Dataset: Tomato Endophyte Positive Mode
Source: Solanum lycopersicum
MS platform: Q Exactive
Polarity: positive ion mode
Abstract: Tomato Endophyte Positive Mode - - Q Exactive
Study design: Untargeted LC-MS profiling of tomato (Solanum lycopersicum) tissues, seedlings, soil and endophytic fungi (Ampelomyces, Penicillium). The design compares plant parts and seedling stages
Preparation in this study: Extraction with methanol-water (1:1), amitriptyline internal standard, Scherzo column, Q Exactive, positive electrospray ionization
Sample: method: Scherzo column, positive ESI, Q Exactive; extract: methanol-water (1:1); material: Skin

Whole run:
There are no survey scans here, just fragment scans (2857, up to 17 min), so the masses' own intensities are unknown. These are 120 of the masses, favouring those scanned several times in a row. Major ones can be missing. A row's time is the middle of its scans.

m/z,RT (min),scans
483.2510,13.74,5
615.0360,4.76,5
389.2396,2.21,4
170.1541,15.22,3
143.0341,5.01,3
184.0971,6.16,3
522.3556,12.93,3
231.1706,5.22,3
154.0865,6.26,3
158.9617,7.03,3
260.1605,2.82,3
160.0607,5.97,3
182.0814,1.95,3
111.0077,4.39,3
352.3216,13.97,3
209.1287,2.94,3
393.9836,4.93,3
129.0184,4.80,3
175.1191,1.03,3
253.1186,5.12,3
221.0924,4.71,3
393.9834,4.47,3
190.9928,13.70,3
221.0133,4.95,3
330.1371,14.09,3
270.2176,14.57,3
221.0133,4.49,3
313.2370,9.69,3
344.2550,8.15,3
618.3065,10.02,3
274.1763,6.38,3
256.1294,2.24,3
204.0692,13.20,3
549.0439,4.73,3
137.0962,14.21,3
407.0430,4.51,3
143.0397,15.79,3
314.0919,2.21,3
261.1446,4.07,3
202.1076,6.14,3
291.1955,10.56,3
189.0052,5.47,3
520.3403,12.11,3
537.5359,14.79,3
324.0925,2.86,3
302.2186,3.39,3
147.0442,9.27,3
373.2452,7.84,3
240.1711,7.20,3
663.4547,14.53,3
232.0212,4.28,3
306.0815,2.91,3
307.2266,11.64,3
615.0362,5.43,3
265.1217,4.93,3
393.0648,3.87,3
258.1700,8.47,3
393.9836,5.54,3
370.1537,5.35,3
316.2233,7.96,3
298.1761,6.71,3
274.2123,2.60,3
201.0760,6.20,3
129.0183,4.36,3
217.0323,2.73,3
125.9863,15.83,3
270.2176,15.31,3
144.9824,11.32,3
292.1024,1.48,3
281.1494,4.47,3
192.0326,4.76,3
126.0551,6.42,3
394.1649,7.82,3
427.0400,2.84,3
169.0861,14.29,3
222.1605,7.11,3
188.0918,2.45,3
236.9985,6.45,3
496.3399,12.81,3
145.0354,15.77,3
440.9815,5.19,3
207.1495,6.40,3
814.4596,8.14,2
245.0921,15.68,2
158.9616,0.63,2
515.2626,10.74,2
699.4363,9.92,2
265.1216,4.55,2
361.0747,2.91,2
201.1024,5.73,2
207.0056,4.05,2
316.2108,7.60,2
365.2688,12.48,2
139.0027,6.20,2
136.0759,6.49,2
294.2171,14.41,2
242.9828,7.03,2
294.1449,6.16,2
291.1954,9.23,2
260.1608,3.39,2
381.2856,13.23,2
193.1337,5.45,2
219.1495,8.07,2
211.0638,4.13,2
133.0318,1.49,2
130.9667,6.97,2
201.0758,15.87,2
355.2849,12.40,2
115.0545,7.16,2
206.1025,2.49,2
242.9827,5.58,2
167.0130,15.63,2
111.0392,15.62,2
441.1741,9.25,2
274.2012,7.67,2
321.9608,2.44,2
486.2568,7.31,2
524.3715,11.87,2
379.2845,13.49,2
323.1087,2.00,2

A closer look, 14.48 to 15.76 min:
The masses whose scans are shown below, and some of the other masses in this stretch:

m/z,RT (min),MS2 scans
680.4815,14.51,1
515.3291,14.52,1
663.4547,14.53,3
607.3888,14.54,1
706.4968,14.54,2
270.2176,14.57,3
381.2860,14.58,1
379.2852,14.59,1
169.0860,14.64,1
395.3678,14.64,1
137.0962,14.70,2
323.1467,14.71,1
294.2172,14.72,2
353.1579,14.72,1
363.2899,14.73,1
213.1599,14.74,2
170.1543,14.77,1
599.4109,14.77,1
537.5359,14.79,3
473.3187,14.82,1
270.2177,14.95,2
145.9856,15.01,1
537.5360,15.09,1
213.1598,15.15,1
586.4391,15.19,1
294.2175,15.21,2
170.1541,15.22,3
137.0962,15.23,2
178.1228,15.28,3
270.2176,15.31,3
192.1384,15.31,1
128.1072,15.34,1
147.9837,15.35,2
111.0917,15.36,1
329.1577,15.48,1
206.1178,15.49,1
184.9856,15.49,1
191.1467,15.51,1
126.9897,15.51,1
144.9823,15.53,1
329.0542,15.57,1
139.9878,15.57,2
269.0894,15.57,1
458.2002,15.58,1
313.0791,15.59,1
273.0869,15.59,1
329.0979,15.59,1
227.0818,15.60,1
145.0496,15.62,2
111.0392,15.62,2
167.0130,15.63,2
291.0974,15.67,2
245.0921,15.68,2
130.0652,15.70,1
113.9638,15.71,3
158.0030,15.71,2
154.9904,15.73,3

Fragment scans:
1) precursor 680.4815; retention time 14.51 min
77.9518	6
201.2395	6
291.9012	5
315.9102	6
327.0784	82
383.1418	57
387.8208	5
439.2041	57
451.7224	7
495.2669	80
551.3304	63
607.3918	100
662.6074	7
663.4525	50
[M+NH4]+ of C42H63O4P; best candidate, uncertain: Tris(2,4-di-tert-butylphenyl)phosphate, CC(C)(C)c1ccc(OP(=O)(Oc2ccc(C(C)(C)C)cc2C(C)(C)C)Oc2ccc(C(C)(C)C)cc2C(C)(C)C)c(C(C)(C)C)c1. (p = 0.66). Likely class: Organic phosphoric acids and derivatives.
Candidates for C42H63O4P [M+NH4]+, with the chance of each:
- Tris(2,4-di-tert-butylphenyl)phosphate, CC(C)(C)c1ccc(OP(=O)(Oc2ccc(C(C)(C)C)cc2C(C)(C)C)Oc2ccc(C(C)(C)C)cc2C(C)(C)C)c(C(C)(C)C)c1 (0.66)
- other (0.34)
Peak formulas, by exact mass:
- 327.0784 C18H16O4P+
- 383.1418 C22H24O4P+
- 439.2041 C26H32O4P+
- 495.2669 C30H40O4P+
- 551.3304 C34H48O4P+
- 607.3918 C38H56O4P+
- 663.4525 C42H64O4P+

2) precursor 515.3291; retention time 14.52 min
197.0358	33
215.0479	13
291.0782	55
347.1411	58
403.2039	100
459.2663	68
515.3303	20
C31H48O4P+; most likely C31H47O4P as [M+H]+. No structure assigned. (p = 0.81).
Peak formulas, by exact mass:
- 197.0358 C9H10O3P+
- 215.0479 C9H12O4P+
- 291.0782 C15H16O4P+
- 347.1411 C19H24O4P+
- 403.2039 C23H32O4P+
- 459.2663 C27H40O4P+
- 515.3303 precursor

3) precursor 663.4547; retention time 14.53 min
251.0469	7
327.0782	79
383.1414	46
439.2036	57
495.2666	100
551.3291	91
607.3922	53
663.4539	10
Elutes with scan 1, and together they fit one molecule, C42H63O4P, as [M+NH4]+ there and [M+H]+ here. From this scan alone: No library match. Candidate ion formulas, none certain: C42H64O4P+ 0.66. Top candidate: [M+H]+ of C42H63O4P. Under C42H64O4P+: assigned product ions: 607.3922 C38H56O4P+, 551.3291 C34H48O4P+, 495.2666 C30H40O4P+, 439.2036 C26H32O4P+, 383.1414 C22H24O4P+, 327.0782 C18H16O4P+, 251.0469 C12H12O4P+. Neutral losses: C4H8 to 607.3922.

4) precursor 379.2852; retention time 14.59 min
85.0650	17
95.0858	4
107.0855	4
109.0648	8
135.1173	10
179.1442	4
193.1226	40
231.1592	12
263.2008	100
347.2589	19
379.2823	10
C23H39O4+; most likely C23H38O4 as [M+H]+. No structure assigned. (p = 0.76).
Peak formulas, by exact mass:
- 85.0650 C5H9O+
- 95.0858 C7H11+
- 107.0855 C8H11+
- 109.0648 C7H9O+
- 135.1173 C10H15+
- 179.1442 C12H19O+
- 193.1226 C12H17O2+
- 231.1592 C12H23O4+
- 263.2008 C17H27O2+
- 347.2589 C22H35O3+
- 379.2823 precursor

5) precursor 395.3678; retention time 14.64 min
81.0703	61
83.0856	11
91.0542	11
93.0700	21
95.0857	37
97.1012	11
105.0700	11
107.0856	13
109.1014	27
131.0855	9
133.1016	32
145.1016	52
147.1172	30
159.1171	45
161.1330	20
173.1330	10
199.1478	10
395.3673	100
C29H47+; most likely C29H50O2 as [M+H-2H2O]+. No structure assigned. (p = 0.84). Likely class: Steroids and steroid derivatives.
Peak formulas, by exact mass:
- 81.0703 C6H9+
- 83.0856 C6H11+
- 91.0542 C7H7+
- 93.0700 C7H9+
- 95.0857 C7H11+
- 97.1012 C7H13+
- 105.0700 C8H9+
- 107.0856 C8H11+
- 109.1014 C8H13+
- 131.0855 C10H11+
- 133.1016 C10H13+
- 145.1016 C11H13+
- 147.1172 C11H15+
- 159.1171 C12H15+
- 161.1330 C12H17+
- 173.1330 C13H17+
- 199.1478 C15H19+
- 395.3673 precursor

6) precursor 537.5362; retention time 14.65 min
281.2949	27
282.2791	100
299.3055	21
Likely N-[2-(hexadecanoylamino)ethyl]hexadecanamide, CCCCCCCCCCCCCCCC(=O)NCCNC(=O)CCCCCCCCCCCCCCC or a close isomer (C34H68N2O2, [M+H]+). (p = 0.72).
Peak formulas, by exact mass:
- 281.2949 C18H37N2+
- 282.2791 C18H36NO+
- 299.3055 C18H39N2O+

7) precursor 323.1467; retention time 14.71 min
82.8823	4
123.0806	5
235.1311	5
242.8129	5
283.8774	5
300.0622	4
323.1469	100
Ion formula probably C15H24NaO6+. A better scan would help confirm this.

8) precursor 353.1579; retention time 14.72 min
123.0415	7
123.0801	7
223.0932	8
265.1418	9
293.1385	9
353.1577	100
C16H26NaO7+; most likely C16H26O7 as [M+Na]+. No structure assigned. A better scan would help confirm this. (p = 0.77).
Peak formulas, by exact mass:
- 123.0415 C5H8NaO2+
- 123.0801 C8H11O+
- 265.1418 C13H22NaO4+
- 293.1385 C16H21O5+
- 353.1577 precursor

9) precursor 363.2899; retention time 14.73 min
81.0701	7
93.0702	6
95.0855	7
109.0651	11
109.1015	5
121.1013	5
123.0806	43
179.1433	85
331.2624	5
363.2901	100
[M+H]+ of C23H38O3; a weak lead is methyl 11-(3,4-dimethyl-5-pentylfuran-2-yl)undec-10-enoate, CCCCCc1oc(C=CCCCCCCCCC(=O)OC)c(C)c1C or something close to it. (p = 0.52).
Candidates for C23H38O3 [M+H]+, with the chance of each:
- methyl 11-(3,4-dimethyl-5-pentylfuran-2-yl)undec-10-enoate, CCCCCc1oc(C=CCCCCCCCCC(=O)OC)c(C)c1C (0.35)
- other (0.65)
Peak formulas, by exact mass:
- 81.0701 C6H9+
- 93.0702 C7H9+
- 95.0855 C7H11+
- 109.0651 C7H9O+
- 109.1015 C8H13+
- 121.1013 C9H13+
- 123.0806 C8H11O+
- 179.1433 C12H19O+
- 331.2624 C22H35O2+
- 363.2901 precursor

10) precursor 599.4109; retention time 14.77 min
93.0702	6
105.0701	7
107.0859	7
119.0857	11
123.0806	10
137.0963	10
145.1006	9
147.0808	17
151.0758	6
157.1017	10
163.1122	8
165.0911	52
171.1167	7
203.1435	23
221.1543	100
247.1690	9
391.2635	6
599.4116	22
Ion formula probably C40H55O4+. (p = 0.81).
Peak formulas, by exact mass:
- 93.0702 C7H9+
- 105.0701 C8H9+
- 107.0859 C8H11+
- 119.0857 C9H11+
- 123.0806 C8H11O+
- 137.0963 C9H13O+
- 145.1006 C11H13+
- 147.0808 C10H11O+
- 151.0758 C9H11O2+
- 157.1017 C12H13+
- 163.1122 C11H15O+
- 165.0911 C10H13O2+
- 171.1167 C13H15+
- 203.1435 C14H19O+
- 221.1543 C14H21O2+
- 247.1690 C16H23O2+
- 391.2635 C27H35O2+
- 599.4116 precursor

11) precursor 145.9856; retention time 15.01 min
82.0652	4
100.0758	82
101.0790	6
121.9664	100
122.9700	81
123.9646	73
Likely inorganic or metal-containing ion. (p = 0.80)

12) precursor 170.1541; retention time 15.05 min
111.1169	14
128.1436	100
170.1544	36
C10H20NO+; most likely C10H19NO as [M+H]+. No structure assigned. (p = 0.92).
Peak formulas, by exact mass:
- 111.1169 C8H15+
- 128.1436 C8H18N+
- 170.1544 precursor

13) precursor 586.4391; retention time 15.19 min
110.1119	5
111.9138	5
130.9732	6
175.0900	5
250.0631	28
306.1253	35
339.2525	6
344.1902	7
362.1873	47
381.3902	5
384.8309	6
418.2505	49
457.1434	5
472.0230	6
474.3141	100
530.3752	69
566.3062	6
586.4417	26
C36H61NO3P+; most likely C36H60NO3P as [M+H]+. No structure assigned. (p = 0.79).
Candidates for C36H60NO3P [M+H]+, with the chance of each:
- CCCCN(CCCC)P(=O)(Oc1ccc(C(C)(C)C)cc1C(C)(C)C)Oc1ccc(C(C)(C)C)cc1C(C)(C)C (in silico) (0.11)
- CC(C)(C)c1cc(C(C)(C)C)c(OP(N)(=O)Oc2c(C(C)(C)C)cc(C(C)(C)C)cc2C(C)(C)C)c(C(C)(C)C)c1 (in silico) (0.03)
- other (0.86)
Peak formulas, by exact mass:
- 250.0631 C12H13NO3P+
- 306.1253 C16H21NO3P+
- 362.1873 C20H29NO3P+
- 418.2505 C24H37NO3P+
- 474.3141 C28H45NO3P+
- 530.3752 C32H53NO3P+
- 586.4417 precursor

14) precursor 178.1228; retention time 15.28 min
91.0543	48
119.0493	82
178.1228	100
Composition C11H16NO+; not identified further. (p = 1.00).
Candidates for C11H16NO [M]+, with the chance of each:
- trimethyl(phenacyl)azanium, C[N+](C)(C)CC(=O)c1ccccc1 (0.28)
- (2-formylphenyl)methyl-trimethylazanium, C[N+](C)(C)Cc1ccccc1C=O (0.18)
- [(E)-2-(4-hydroxyphenyl)ethenyl]-trimethylazanium, C[N+](C)(C)C=Cc1ccc(O)cc1 (0.13)
- trimethyl-(4-methylbenzoyl)azanium, Cc1ccc(C(=O)[N+](C)(C)C)cc1 (0.05)
- other (0.36)
Peak formulas, by exact mass:
- 91.0543 C7H7+
- 119.0493 C8H7O+
- 178.1228 precursor

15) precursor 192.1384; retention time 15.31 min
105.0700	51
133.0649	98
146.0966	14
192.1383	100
C12H18NO+; most likely C12H17NO as [M+H]+. No structure assigned. (p = 0.90).
Peak formulas, by exact mass:
- 105.0700 C8H9+
- 133.0649 C9H9O+
- 146.0966 C10H12N+
- 192.1383 precursor

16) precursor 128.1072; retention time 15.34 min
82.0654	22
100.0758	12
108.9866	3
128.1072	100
C7H14NO+; most likely C7H13NO as [M+H]+. No structure assigned. (p = 0.89).
Peak formulas, by exact mass:
- 82.0654 C5H8N+
- 100.0758 C5H10NO+
- 128.1072 precursor

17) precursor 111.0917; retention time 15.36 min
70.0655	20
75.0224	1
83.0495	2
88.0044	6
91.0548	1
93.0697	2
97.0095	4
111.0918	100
Composition C6H11N2+; not identified further. A better scan would help confirm this. (p = 0.97).
Peak formulas, by exact mass:
- 70.0655 C4H8N+
- 111.0918 precursor

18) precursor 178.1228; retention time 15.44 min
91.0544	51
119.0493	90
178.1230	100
Composition C11H16NO+; not identified further. (p = 1.00).
Candidates for C11H16NO [M]+, with the chance of each:
- trimethyl(phenacyl)azanium, C[N+](C)(C)CC(=O)c1ccccc1 (0.28)
- (2-formylphenyl)methyl-trimethylazanium, C[N+](C)(C)Cc1ccccc1C=O (0.18)
- [(E)-2-(4-hydroxyphenyl)ethenyl]-trimethylazanium, C[N+](C)(C)C=Cc1ccc(O)cc1 (0.13)
- trimethyl-(4-methylbenzoyl)azanium, Cc1ccc(C(=O)[N+](C)(C)C)cc1 (0.05)
- other (0.36)
Peak formulas, by exact mass:
- 91.0544 C7H7+
- 119.0493 C8H7O+
- 178.1230 precursor

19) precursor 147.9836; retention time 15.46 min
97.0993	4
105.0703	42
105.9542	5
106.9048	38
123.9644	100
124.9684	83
Likely inorganic or metal-containing ion. (p = 0.80)

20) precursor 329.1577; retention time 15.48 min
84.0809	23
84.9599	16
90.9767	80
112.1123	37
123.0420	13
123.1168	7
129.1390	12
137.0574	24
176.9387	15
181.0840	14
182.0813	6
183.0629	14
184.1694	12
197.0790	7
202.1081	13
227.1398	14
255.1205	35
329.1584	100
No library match. No formula scored well. Low-mass fragments fit 129.1390 C7H17N2+, 123.1168 C9H15+, 112.1123 C7H14N+, 84.0809 C5H10N+. Possible markers: 84.0809 (lysine or pipecolate immonium).

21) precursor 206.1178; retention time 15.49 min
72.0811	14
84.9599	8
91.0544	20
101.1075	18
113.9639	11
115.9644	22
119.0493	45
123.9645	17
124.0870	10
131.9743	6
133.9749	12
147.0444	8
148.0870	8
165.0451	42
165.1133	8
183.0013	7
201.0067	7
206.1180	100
Ion formula probably C12H16NO2+.

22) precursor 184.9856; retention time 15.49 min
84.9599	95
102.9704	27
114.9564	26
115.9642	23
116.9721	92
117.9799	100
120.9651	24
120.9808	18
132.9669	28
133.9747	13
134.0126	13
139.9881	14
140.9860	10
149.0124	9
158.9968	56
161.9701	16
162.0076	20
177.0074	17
Likely inorganic or metal-containing ion. (p = 0.80)

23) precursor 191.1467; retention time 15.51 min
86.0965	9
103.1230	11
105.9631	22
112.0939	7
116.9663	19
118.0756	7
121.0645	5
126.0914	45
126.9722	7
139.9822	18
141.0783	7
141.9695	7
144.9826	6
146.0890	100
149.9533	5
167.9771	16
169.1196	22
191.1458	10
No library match. No formula scored well. Neutral losses: C2H7N to 146.0890.

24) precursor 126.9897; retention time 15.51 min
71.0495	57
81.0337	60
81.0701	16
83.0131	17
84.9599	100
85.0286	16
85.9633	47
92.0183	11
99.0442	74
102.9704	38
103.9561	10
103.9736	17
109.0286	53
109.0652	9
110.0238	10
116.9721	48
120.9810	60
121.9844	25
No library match. No formula scored well.

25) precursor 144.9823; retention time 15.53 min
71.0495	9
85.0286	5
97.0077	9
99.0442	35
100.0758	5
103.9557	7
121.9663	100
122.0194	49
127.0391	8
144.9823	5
Likely inorganic or metal-containing ion. A better scan would help confirm this. (p = 0.78)

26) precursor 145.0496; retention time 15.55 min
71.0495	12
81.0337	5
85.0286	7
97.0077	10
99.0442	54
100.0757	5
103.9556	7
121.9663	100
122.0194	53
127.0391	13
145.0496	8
Composition C6H9O4+; not identified further. Much of the strong signal is not assigned to this ion.

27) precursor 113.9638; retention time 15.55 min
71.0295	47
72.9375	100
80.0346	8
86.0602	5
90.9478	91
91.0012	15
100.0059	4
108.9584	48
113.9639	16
Likely iron adduct ion: FeC2H4NO+. (p = 0.97)

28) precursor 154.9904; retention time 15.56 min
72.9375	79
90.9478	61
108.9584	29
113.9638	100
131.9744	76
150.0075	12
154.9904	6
Likely inorganic or metal-containing ion. (p = 0.80)

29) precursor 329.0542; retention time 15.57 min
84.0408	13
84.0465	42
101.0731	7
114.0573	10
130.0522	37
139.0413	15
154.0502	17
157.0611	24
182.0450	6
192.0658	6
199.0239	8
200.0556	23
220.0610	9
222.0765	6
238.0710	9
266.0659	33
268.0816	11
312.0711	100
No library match. No formula scored well. Low-mass fragments fit 157.0611 C6H9N2O3+, 154.0502 C7H8NO3+.

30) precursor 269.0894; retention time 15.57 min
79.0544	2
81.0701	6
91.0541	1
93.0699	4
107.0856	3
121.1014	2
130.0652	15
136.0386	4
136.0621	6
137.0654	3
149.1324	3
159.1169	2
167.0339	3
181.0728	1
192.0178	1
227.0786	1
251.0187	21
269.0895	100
Ion formula probably C13H14N2NaO3+. May be an in-source fragment. (p = 0.77).
Peak formulas, by exact mass:
- 79.0544 C6H7+
- 81.0701 C6H9+
- 91.0541 C7H7+
- 93.0699 C7H9+
- 107.0856 C8H11+
- 121.1014 C9H13+
- 130.0652 C9H8N+
- 136.0386 C7H6NO2+
- 167.0339 C9H6NNaO+•
- 227.0786 C11H12N2NaO2+
- 269.0895 precursor

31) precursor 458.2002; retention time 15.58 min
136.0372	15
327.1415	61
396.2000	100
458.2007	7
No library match. Candidate ion formulas, none certain: C19H33NNaO10+ 0.83. Top candidate: [M+Na]+ of C19H33NO10. Under C19H33NNaO10+: peaks explained: 396.2000 C18H31NNaO7+, 327.1415 C14H24NaO7+, 136.0372 C5H7NNaO2+.

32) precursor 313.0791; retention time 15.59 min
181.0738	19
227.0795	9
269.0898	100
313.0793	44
Likely Malonyltryptophan, O=C(O)CC(=O)NC(Cc1c[nH]c2ccccc12)C(=O)O or a close isomer (C14H14N2O5, [M+Na]+). (p = 0.79).
Candidates for C14H14N2O5 [M+Na]+, with the chance of each:
- Malonyltryptophan, O=C(O)CC(=O)NC(Cc1c[nH]c2ccccc12)C(=O)O (0.47)
- other (0.53)
Peak formulas, by exact mass:
- 181.0738 C10H10N2Na+
- 227.0795 C11H12N2NaO2+
- 269.0898 C13H14N2NaO3+
- 313.0793 precursor

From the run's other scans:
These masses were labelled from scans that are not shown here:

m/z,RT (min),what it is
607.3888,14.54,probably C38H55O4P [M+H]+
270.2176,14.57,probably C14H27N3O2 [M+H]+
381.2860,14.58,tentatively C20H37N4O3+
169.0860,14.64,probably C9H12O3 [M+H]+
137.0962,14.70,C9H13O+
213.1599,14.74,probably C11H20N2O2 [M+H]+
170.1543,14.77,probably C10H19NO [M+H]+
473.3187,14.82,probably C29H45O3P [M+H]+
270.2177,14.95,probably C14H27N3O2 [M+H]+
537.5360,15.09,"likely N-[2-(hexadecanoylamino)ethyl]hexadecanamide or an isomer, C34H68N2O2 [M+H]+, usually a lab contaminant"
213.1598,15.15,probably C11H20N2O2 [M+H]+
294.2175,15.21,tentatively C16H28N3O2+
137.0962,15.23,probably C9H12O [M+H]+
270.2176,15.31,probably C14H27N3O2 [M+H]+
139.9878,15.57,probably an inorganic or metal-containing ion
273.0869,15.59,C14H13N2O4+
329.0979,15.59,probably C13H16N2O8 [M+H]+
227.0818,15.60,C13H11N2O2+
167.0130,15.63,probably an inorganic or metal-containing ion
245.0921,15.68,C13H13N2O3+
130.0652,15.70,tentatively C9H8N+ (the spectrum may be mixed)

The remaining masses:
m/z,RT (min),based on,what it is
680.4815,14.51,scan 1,"tentatively Tris(2,4-di-tert-butylphenyl)phosphate, C42H63O4P [M+NH4]+, usually a lab contaminant"
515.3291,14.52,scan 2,probably C31H47O4P [M+H]+
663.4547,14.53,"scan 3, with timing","probably [M+H]+ of the molecule that gives 680.4815 (tentatively Tris(2,4-di-tert-butylphenyl)phosphate), usually a lab contaminant"
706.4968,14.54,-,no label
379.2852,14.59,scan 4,probably C23H38O4 [M+H]+
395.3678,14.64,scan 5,probably C29H50O2 [M+H-2H2O]+
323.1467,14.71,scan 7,tentatively C15H24NaO6+
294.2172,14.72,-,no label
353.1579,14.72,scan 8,probably C16H26O7 [M+Na]+
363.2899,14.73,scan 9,"tentatively methyl 11-(3,4-dimethyl-5-pentylfuran-2-yl)undec-10-enoate or an isomer, C23H38O3 [M+H]+"
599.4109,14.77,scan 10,tentatively C40H55O4+
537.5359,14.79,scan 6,"likely N-[2-(hexadecanoylamino)ethyl]hexadecanamide or an isomer, C34H68N2O2 [M+H]+, usually a lab contaminant"
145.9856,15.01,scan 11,probably an inorganic or metal-containing ion
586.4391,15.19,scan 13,probably C36H60NO3P [M+H]+
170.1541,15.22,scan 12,probably C10H19NO [M+H]+
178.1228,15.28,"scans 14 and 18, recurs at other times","C11H16NO+ (perhaps background, or a peak's tail)"
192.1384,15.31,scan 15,probably C12H17NO [M+H]+
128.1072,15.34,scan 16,probably C7H13NO [M+H]+
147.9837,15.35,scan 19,probably an inorganic or metal-containing ion
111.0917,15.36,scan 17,probably C6H11N2+
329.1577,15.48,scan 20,no label
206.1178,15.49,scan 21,tentatively C12H16NO2+
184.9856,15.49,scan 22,probably an inorganic or metal-containing ion
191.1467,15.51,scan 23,no label
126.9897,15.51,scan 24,no label
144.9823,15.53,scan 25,probably an inorganic or metal-containing ion
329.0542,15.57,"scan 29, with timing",probably [M+K]+ of the molecule that gives 313.0791 (likely Malonyltryptophan or an isomer)
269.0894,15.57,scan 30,tentatively C13H14N2NaO3+
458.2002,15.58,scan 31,no label
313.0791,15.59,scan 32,"likely Malonyltryptophan or an isomer, C14H14N2O5 [M+Na]+"
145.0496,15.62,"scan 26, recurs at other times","probably C6H9O4+ (the spectrum may be mixed) (perhaps background, or a peak's tail)"
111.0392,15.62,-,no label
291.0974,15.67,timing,probably [M+H]+ of the molecule that gives 313.0791 (likely Malonyltryptophan or an isomer)
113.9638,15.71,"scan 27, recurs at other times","probably an iron adduct ion (perhaps background, or a peak's tail)"
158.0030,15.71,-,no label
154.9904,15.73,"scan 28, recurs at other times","probably an inorganic or metal-containing ion (perhaps background, or a peak's tail)"

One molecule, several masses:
- At 14.51 min, 2 masses probably come from one molecule, tentatively Tris(2,4-di-tert-butylphenyl)phosphate (C42H63O4P), usually a lab contaminant: 680.4815 [M+NH4]+ and 663.4547 [M+H]+.
- At 15.59 min, 3 masses probably come from one molecule, likely Malonyltryptophan or an isomer (C14H14N2O5): 313.0791 [M+Na]+, 291.0974 [M+H]+ and 329.0542 [M+K]+.